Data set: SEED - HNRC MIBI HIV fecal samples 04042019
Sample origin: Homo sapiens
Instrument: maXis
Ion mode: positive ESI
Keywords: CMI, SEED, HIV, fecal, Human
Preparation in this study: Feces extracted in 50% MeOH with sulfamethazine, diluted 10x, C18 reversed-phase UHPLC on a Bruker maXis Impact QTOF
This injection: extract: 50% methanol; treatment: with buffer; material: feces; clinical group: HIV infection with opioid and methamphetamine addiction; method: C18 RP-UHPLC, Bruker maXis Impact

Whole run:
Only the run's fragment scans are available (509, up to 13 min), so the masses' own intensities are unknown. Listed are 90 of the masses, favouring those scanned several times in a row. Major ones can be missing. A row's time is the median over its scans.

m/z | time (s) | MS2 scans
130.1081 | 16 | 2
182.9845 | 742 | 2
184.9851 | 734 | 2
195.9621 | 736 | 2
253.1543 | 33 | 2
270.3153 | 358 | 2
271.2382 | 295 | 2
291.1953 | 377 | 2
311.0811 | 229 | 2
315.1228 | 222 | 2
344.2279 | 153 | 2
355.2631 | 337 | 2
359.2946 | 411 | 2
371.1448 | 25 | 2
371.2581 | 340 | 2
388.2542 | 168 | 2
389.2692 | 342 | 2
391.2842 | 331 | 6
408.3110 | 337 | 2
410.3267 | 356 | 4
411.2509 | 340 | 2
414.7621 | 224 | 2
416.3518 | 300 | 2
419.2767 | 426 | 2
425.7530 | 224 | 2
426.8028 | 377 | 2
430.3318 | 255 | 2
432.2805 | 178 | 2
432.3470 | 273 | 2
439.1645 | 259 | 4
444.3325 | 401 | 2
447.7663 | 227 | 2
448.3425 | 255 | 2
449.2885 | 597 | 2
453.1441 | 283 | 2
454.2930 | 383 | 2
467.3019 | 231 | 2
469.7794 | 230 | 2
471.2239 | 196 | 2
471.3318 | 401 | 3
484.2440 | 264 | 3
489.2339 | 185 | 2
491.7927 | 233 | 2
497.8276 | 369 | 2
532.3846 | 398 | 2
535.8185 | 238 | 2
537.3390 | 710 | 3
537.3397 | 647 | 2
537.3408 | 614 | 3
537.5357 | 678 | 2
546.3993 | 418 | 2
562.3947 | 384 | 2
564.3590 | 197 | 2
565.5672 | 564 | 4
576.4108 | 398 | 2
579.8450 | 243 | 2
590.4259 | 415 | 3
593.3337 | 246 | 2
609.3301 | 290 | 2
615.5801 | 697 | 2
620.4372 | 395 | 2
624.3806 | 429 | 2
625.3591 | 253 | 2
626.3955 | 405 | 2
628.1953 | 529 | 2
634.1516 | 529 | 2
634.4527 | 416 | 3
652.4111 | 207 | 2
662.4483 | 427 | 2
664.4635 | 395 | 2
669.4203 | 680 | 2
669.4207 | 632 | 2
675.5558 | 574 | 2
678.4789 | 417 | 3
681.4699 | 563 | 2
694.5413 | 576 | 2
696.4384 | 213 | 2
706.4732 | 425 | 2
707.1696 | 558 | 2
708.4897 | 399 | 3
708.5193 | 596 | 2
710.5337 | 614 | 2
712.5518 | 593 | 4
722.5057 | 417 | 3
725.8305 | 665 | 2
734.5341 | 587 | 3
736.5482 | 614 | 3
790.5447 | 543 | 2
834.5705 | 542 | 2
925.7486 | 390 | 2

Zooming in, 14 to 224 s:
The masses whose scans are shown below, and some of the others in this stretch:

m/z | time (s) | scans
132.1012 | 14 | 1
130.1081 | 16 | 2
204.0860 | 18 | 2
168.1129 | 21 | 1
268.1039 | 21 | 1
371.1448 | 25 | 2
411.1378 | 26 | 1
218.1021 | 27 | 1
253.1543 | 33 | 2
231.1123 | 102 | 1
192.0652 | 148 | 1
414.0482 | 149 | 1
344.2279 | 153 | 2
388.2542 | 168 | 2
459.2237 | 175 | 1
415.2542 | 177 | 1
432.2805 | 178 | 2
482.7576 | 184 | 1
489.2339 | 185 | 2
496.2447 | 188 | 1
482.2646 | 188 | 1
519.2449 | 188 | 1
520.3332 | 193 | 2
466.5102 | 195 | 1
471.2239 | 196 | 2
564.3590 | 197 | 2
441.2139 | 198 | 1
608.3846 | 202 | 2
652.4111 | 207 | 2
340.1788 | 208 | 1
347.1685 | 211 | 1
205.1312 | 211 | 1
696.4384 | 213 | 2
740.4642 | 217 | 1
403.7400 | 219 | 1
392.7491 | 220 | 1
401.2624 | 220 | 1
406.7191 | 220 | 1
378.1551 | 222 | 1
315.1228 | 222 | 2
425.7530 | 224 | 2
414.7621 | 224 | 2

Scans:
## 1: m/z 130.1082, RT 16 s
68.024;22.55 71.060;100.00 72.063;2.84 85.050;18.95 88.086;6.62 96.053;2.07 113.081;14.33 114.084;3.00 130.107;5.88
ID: Ion C4H12N5+, likely [M+H]+ of C4H11N5; structure open. Confidence 1.00.
Fragment ions:
71.060: C3H7N2+ (loss of CH5N3)
88.086: C3H10N3+ (loss of CH2N2)

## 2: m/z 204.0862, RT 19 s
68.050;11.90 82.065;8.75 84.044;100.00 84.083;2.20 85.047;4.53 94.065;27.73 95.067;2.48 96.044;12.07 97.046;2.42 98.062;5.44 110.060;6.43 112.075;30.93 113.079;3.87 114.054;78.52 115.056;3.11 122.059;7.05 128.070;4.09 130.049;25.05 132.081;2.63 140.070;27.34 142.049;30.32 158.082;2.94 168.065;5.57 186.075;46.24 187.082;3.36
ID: Composition C8H14NO5+; not identified further. Confidence 1.00. Likely class: Carboxylic acids and derivatives.
Fragment ions:
68.050: C4H6N+ (loss of C4H8O5)
82.065: C5H8N+ (loss of C3H6O5)
84.044: C4H6NO+ (loss of C4H8O4)
94.065: C6H8N+ (loss of C2H6O5)
96.044: C5H6NO+ (loss of C3H8O4)
110.060: C6H8NO+ (loss of C2H6O4)
112.075: C6H10NO+ (loss of C2H4O4)
114.054: C5H8NO2+ (loss of C3H6O3)
122.059: C7H8NO+
128.070: C6H10NO2+ (loss of C2H4O3)
130.049: C5H8NO3+ (loss of C3H6O2)
140.070: C7H10NO2+ (loss of CH2O2 + H2O)
142.049: C6H8NO3+ (loss of C2H6O2)
168.065: C8H10NO3+ (loss of 2 H2O)
186.075: C8H12NO4+ (loss of H2O)

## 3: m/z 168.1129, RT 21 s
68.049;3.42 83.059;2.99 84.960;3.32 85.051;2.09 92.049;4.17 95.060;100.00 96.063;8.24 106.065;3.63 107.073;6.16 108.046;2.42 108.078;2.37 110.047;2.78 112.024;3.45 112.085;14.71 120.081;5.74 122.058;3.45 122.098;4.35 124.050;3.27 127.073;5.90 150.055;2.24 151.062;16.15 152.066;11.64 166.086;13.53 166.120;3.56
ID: Ion C8H14N3O+, likely [M+H]+ of C8H13N3O; structure open. Confidence 0.96.
Fragment ions:
92.049: C6H6N+ (loss of C2H8N2O)
95.060: C5H7N2+ (loss of C3H7NO)

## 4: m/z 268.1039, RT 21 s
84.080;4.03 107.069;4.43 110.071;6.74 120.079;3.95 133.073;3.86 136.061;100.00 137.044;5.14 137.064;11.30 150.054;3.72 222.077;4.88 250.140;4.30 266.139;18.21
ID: [M+H]+ of C10H13N5O4, probably Adenosine, Nc1ncnc2c1ncn2C1OC(CO)C(O)C1O. Confidence 0.88. Likely class: Purine nucleosides.
Ranked candidates for C10H13N5O4 [M+H]+:
Adenosine, Nc1ncnc2c1ncn2C1OC(CO)C(O)C1O (88%)
not listed (12%)
Fragment ions:
84.080: C5H10N+ (loss of C5H4N4O4)
107.069: C4H11O3+ (loss of C6H3N5O)
110.071: C5H8N3+ (loss of C5H6N2O4)
136.061: C5H6N5+ protonated adenine

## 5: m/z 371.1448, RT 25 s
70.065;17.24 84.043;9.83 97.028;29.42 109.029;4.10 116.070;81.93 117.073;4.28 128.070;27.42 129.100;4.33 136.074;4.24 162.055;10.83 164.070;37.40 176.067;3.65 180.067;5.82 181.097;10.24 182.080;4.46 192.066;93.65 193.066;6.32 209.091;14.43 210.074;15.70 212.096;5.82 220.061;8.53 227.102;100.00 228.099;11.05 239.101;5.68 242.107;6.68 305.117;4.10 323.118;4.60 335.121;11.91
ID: Composition C16H23N2O8+; not identified further. Confidence 1.00. Likely class: Carboxylic acids and derivatives.
Fragment ions:
70.065: C4H8N+
97.028: C5H5O2+
109.029: C6H5O2+
116.070: C5H10NO2+
128.070: C6H10NO2+
162.055: C9H8NO2+
164.070: C9H10NO2+
181.097: C9H13N2O2+ (loss of C7H10O6)
192.066: C10H10NO3+ (loss of C6H13NO5)
209.091: C10H13N2O3+ (loss of C6H10O5)
220.061: C11H10NO4+ (loss of C5H13NO4)
227.102: C10H15N2O4+ (loss of C6H8O4)
228.099: C11H16O5+•
239.101: C11H15N2O4+ (loss of C5H8O4)

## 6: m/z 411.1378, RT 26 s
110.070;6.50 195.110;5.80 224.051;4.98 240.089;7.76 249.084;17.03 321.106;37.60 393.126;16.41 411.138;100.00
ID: Formula candidates: C16H24N2NaO9+, score 0.10. Mass differences fit H2O to 393.126, C6H10O5 to 249.084.

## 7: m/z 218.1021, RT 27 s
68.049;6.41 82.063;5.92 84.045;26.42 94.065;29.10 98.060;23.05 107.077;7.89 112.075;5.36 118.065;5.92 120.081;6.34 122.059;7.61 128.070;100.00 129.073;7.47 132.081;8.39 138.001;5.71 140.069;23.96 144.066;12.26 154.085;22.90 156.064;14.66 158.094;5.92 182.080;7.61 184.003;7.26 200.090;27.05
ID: Best ion formula, uncertain: C9H16NO5+. Confidence 0.76.
Ranked candidates for C9H15NO5 [M+H]+:
CC(=O)NC1C2OCC(C)(O2)C(O)C1O (28%)
not listed (72%)
Fragment ions:
68.049: C4H6N+ (loss of C5H10O5)
84.045: C4H6NO+ (loss of C5H10O4)
94.065: C6H8N+ (loss of C3H8O5)
98.060: C5H8NO+ (loss of C4H8O4)
112.075: C6H10NO+ (loss of C3H6O4)
118.065: C8H8N+
120.081: C8H10N+
122.059: C7H8NO+
128.070: C6H10NO2+ (loss of C3H6O3)
144.066: C6H10NO3+ (loss of C3H6O2)
154.085: C8H12NO2+ (loss of CH2O2 + H2O)
182.080: C9H12NO3+ (loss of 2 H2O)

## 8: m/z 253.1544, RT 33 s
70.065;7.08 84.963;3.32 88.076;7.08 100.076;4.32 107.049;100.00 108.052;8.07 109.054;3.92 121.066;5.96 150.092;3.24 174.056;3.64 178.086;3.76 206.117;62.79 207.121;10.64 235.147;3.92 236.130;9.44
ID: Best ion formula, uncertain: C13H21N2O3+. Confidence 0.70.
Fragment ions:
70.065: C4H8N+ (loss of C9H13NO3)
88.076: C4H10NO+ (loss of C9H11NO2)
100.076: C5H10NO+ (loss of C8H11NO2)
107.049: C7H7O+ (loss of C6H14N2O2)
206.117: C12H16NO2+ (loss of CH5NO)

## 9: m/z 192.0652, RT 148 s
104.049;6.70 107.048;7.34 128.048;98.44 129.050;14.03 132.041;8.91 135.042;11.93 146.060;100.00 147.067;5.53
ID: [M+H]+ of C10H9NO3, probably (2-oxo-2,3-dihydro-1H-indol-3-yl)acetic acid, O=C(O)CC1C(O)=Nc2ccccc21. Confidence 0.87. Likely class: Indoles and derivatives.
Ranked candidates for C10H9NO3 [M+H]+:
(2-oxo-2,3-dihydro-1H-indol-3-yl)acetic acid, O=C(O)CC1C(O)=Nc2ccccc21 (87%)
not listed (13%)
Fragment ions:
104.049: C7H6N+ (loss of C3H4O3)
128.048: C9H6N+ (loss of CH2O2 + H2O)
146.060: C9H8NO+ (loss of CH2O2)

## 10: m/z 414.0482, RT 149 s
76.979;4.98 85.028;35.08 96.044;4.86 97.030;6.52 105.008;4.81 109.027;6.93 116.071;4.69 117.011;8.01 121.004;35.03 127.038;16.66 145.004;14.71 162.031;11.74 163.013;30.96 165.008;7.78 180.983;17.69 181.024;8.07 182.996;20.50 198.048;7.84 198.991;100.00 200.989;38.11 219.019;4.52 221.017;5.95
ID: Likely Sucralose, OCC1OC(OC2(CCl)OC(CCl)C(O)C2O)C(O)C(O)C1Cl or a close isomer (C12H19Cl3O8, [M+NH4]+). Confidence 0.84. Likely class: Organooxygen compounds.
Ranked candidates for C12H19Cl3O8 [M+NH4]+:
Sucralose, OCC1OC(OC2(CCl)OC(CCl)C(O)C2O)C(O)C(O)C1Cl (44%)
OCC1OC(CCl)(OC2OC(CCl)C(Cl)C(O)C2O)C(O)C1O (8%)
OC1C(CCl)OC(OC2(CCl)OC(CCl)C(O)C2O)C(O)C1O (6%)
OCC1(OC2OC(CCl)C(Cl)C(O)C2O)OC(CCl)C(O)C1O (5%)
not listed (37%)
Fragment ions:
76.979: C2H2ClO+
85.028: C4H5O2+
117.011: C5H6ClO+
121.004: C4H6ClO2+
127.038: C6H7O3+
145.004: C6H6ClO2+
162.031: C6H9ClNO2+
182.996: C6H9Cl2O2+
198.991: C6H9Cl2O3+

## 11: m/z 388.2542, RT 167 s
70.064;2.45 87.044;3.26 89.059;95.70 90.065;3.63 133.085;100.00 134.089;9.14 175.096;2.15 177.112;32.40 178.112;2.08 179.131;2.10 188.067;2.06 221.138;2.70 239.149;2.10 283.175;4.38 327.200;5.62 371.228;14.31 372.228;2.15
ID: [M+NH4]+ of C16H34O9, probably Octaethylene glycol, OCCOCCOCCOCCOCCOCCOCCOCCO. Confidence 0.89. Likely class: Organooxygen compounds.
Ranked candidates for C16H34O9 [M+NH4]+:
Octaethylene glycol, OCCOCCOCCOCCOCCOCCOCCOCCO (89%)
not listed (11%)
Fragment ions:
89.059: C4H9O2+
133.085: C6H13O3+
177.112: C8H17O4+
283.175: C12H27O7+ (loss of C4H11NO2)
327.200: C14H31O8+ (loss of C2H7NO)
371.228: C16H35O9+ (loss of NH3)

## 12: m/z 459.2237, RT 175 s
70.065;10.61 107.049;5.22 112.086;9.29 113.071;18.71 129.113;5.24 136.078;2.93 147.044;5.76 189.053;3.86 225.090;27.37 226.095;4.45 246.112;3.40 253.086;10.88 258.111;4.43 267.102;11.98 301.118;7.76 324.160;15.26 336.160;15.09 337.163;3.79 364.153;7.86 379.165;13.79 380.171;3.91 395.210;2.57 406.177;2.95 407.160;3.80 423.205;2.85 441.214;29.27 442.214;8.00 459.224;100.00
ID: By mass alone: 129.113 C5H13N4+, 113.071 C5H9N2O+, 107.049 C7H7O+, 70.065 C4H8N+. Often a marker: 70.065 (proline immonium); isomers are possible.

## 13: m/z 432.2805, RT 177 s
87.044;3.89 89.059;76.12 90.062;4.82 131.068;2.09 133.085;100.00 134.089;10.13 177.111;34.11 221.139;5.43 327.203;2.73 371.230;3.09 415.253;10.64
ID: [M+NH4]+ of C18H38O10, probably Nonaethylene glycol, OCCOCCOCCOCCOCCOCCOCCOCCOCCO. Confidence 0.87.
Ranked candidates for C18H38O10 [M+NH4]+:
Nonaethylene glycol, OCCOCCOCCOCCOCCOCCOCCOCCOCCO (87%)
not listed (13%)
Fragment ions:
89.059: C4H9O2+
133.085: C6H13O3+
177.111: C8H17O4+
415.253: C18H39O10+ (loss of NH3)

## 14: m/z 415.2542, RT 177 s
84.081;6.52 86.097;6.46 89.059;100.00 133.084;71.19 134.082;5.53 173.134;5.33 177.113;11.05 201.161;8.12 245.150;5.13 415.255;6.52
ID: Elutes with scan 13, and the two masses fit one molecule, C18H38O10, as [M+NH4]+ there and [M+H]+ here. [M+H]+ of C18H38O10, probably Nonaethylene glycol, OCCOCCOCCOCCOCCOCCOCCOCCOCCO. A better scan would help confirm this. Confidence 0.90.
Ranked candidates for C18H38O10 [M+H]+:
Nonaethylene glycol, OCCOCCOCCOCCOCCOCCOCCOCCOCCO (90%)
not listed (10%)
Fragment ions:
89.059: C4H9O2+
415.255: precursor

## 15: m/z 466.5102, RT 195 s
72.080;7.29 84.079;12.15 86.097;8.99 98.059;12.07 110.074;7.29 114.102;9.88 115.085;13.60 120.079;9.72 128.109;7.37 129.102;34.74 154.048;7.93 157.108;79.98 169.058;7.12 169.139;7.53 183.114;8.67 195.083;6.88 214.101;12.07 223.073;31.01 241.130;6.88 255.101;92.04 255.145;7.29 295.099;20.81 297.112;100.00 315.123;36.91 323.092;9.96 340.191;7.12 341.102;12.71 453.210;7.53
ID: By mass alone: 157.108 C6H13N4O+, 129.102 C6H13N2O+, 114.102 C5H12N3+, 72.080 C4H10N+.

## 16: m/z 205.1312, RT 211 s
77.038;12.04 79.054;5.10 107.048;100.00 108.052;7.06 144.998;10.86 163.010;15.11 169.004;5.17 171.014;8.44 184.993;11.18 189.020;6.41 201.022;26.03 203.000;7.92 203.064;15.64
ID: By mass alone: 79.054 C6H7+, 77.038 C6H5+.

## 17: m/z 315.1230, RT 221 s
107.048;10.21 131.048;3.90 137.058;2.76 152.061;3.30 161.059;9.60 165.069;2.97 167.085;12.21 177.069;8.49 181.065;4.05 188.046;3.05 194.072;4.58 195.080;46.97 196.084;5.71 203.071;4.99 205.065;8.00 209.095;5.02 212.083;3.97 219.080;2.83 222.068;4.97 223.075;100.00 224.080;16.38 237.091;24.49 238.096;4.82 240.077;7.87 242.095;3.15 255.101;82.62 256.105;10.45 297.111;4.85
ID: Ion C18H19O5+, likely [M+H]+ of C18H18O5; structure open. Confidence 0.92.
Fragment ions:
107.048: C7H7O+
161.059: C10H9O2+ (loss of C8H10O3)
167.085: C13H11+ (loss of C5H8O5)
177.069: C14H9+ (loss of C4H10O5)
181.065: C13H9O+ (loss of C5H10O4)
195.080: C14H11O+ (loss of C4H8O4)
203.071: C12H11O3+ (loss of C6H8O2)
205.065: C15H9O+
209.095: C15H13O+ (loss of C3H6O4)
223.075: C15H11O2+ (loss of C3H8O3)
237.091: C16H13O2+ (loss of C2H6O3)
255.101: C16H15O3+ (loss of C2H4O2)
297.111: C18H17O4+ (loss of H2O)

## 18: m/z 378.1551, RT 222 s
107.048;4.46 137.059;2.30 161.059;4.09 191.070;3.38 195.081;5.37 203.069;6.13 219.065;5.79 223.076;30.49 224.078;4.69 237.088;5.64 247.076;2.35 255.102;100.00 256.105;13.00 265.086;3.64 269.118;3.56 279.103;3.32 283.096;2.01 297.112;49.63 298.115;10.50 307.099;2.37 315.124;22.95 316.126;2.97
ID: Ion C19H24NO7+, likely [M+NH4]+ of C19H20O7; structure open. Confidence 0.95.
Fragment ions:
107.048: C7H7O+
161.059: C10H9O2+
203.069: C12H11O3+ (loss of C7H13NO4)
219.065: C12H11O4+ (loss of C7H13NO3)
255.102: C16H15O3+ (loss of C3H9NO4)
297.112: C18H17O4+

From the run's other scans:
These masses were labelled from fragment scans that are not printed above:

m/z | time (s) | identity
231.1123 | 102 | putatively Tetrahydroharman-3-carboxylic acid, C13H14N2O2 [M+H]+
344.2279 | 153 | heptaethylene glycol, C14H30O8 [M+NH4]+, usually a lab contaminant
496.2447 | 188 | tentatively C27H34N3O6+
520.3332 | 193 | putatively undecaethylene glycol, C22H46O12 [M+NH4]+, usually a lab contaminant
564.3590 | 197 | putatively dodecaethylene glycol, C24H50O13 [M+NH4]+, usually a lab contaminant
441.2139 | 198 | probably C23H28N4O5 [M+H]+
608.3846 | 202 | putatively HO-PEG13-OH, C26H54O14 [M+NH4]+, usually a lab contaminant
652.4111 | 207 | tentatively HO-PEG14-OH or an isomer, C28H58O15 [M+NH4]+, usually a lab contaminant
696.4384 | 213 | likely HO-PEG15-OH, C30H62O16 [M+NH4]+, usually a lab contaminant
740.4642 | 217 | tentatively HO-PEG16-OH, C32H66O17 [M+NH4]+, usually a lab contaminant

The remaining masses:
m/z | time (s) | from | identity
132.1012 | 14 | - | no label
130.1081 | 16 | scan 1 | probably C4H11N5 [M+H]+
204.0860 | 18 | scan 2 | C8H14NO5+
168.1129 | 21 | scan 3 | probably C8H13N3O [M+H]+
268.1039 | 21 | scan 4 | likely Adenosine, C10H13N5O4 [M+H]+
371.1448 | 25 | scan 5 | C16H23N2O8+
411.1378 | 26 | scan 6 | no label
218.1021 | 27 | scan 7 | tentatively C9H16NO5+
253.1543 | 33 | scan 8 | tentatively C13H21N2O3+
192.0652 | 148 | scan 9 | likely (2-oxo-2,3-dihydro-1H-indol-3-yl)acetic acid, C10H9NO3 [M+H]+
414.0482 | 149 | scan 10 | likely Sucralose or an isomer, C12H19Cl3O8 [M+NH4]+
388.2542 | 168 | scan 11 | likely Octaethylene glycol, C16H34O9 [M+NH4]+, usually a lab contaminant
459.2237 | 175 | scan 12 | no label
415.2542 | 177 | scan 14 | likely Nonaethylene glycol, C18H38O10 [M+H]+, usually a lab contaminant
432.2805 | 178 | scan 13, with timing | probably [M+NH4]+ of the molecule that gives 415.2542 (likely Nonaethylene glycol), usually a lab contaminant
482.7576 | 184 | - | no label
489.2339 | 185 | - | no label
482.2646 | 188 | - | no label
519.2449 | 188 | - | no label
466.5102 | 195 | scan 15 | no label
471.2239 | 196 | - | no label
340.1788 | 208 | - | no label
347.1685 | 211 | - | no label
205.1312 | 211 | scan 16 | no label
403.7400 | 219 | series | likely a PEG-type polymer or detergent, in a series 44.026 Da apart in neutral mass
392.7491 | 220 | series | likely a PEG-type polymer or detergent, in a series 44.026 Da apart in neutral mass
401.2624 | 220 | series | likely a PEG-type polymer or detergent, in a series 44.026 Da apart in neutral mass
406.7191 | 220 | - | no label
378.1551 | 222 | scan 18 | probably C19H20O7 [M+NH4]+
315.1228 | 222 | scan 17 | probably C18H18O5 [M+H]+
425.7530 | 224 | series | likely a PEG-type polymer or detergent, in a series 44.026 Da apart in neutral mass
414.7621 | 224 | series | likely a PEG-type polymer or detergent, in a series 44.026 Da apart in neutral mass

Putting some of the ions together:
- At 177 s, 2 masses probably come from one molecule, likely Nonaethylene glycol (C18H38O10), usually a lab contaminant: 415.2542 [M+H]+ and 432.2805 [M+NH4]+.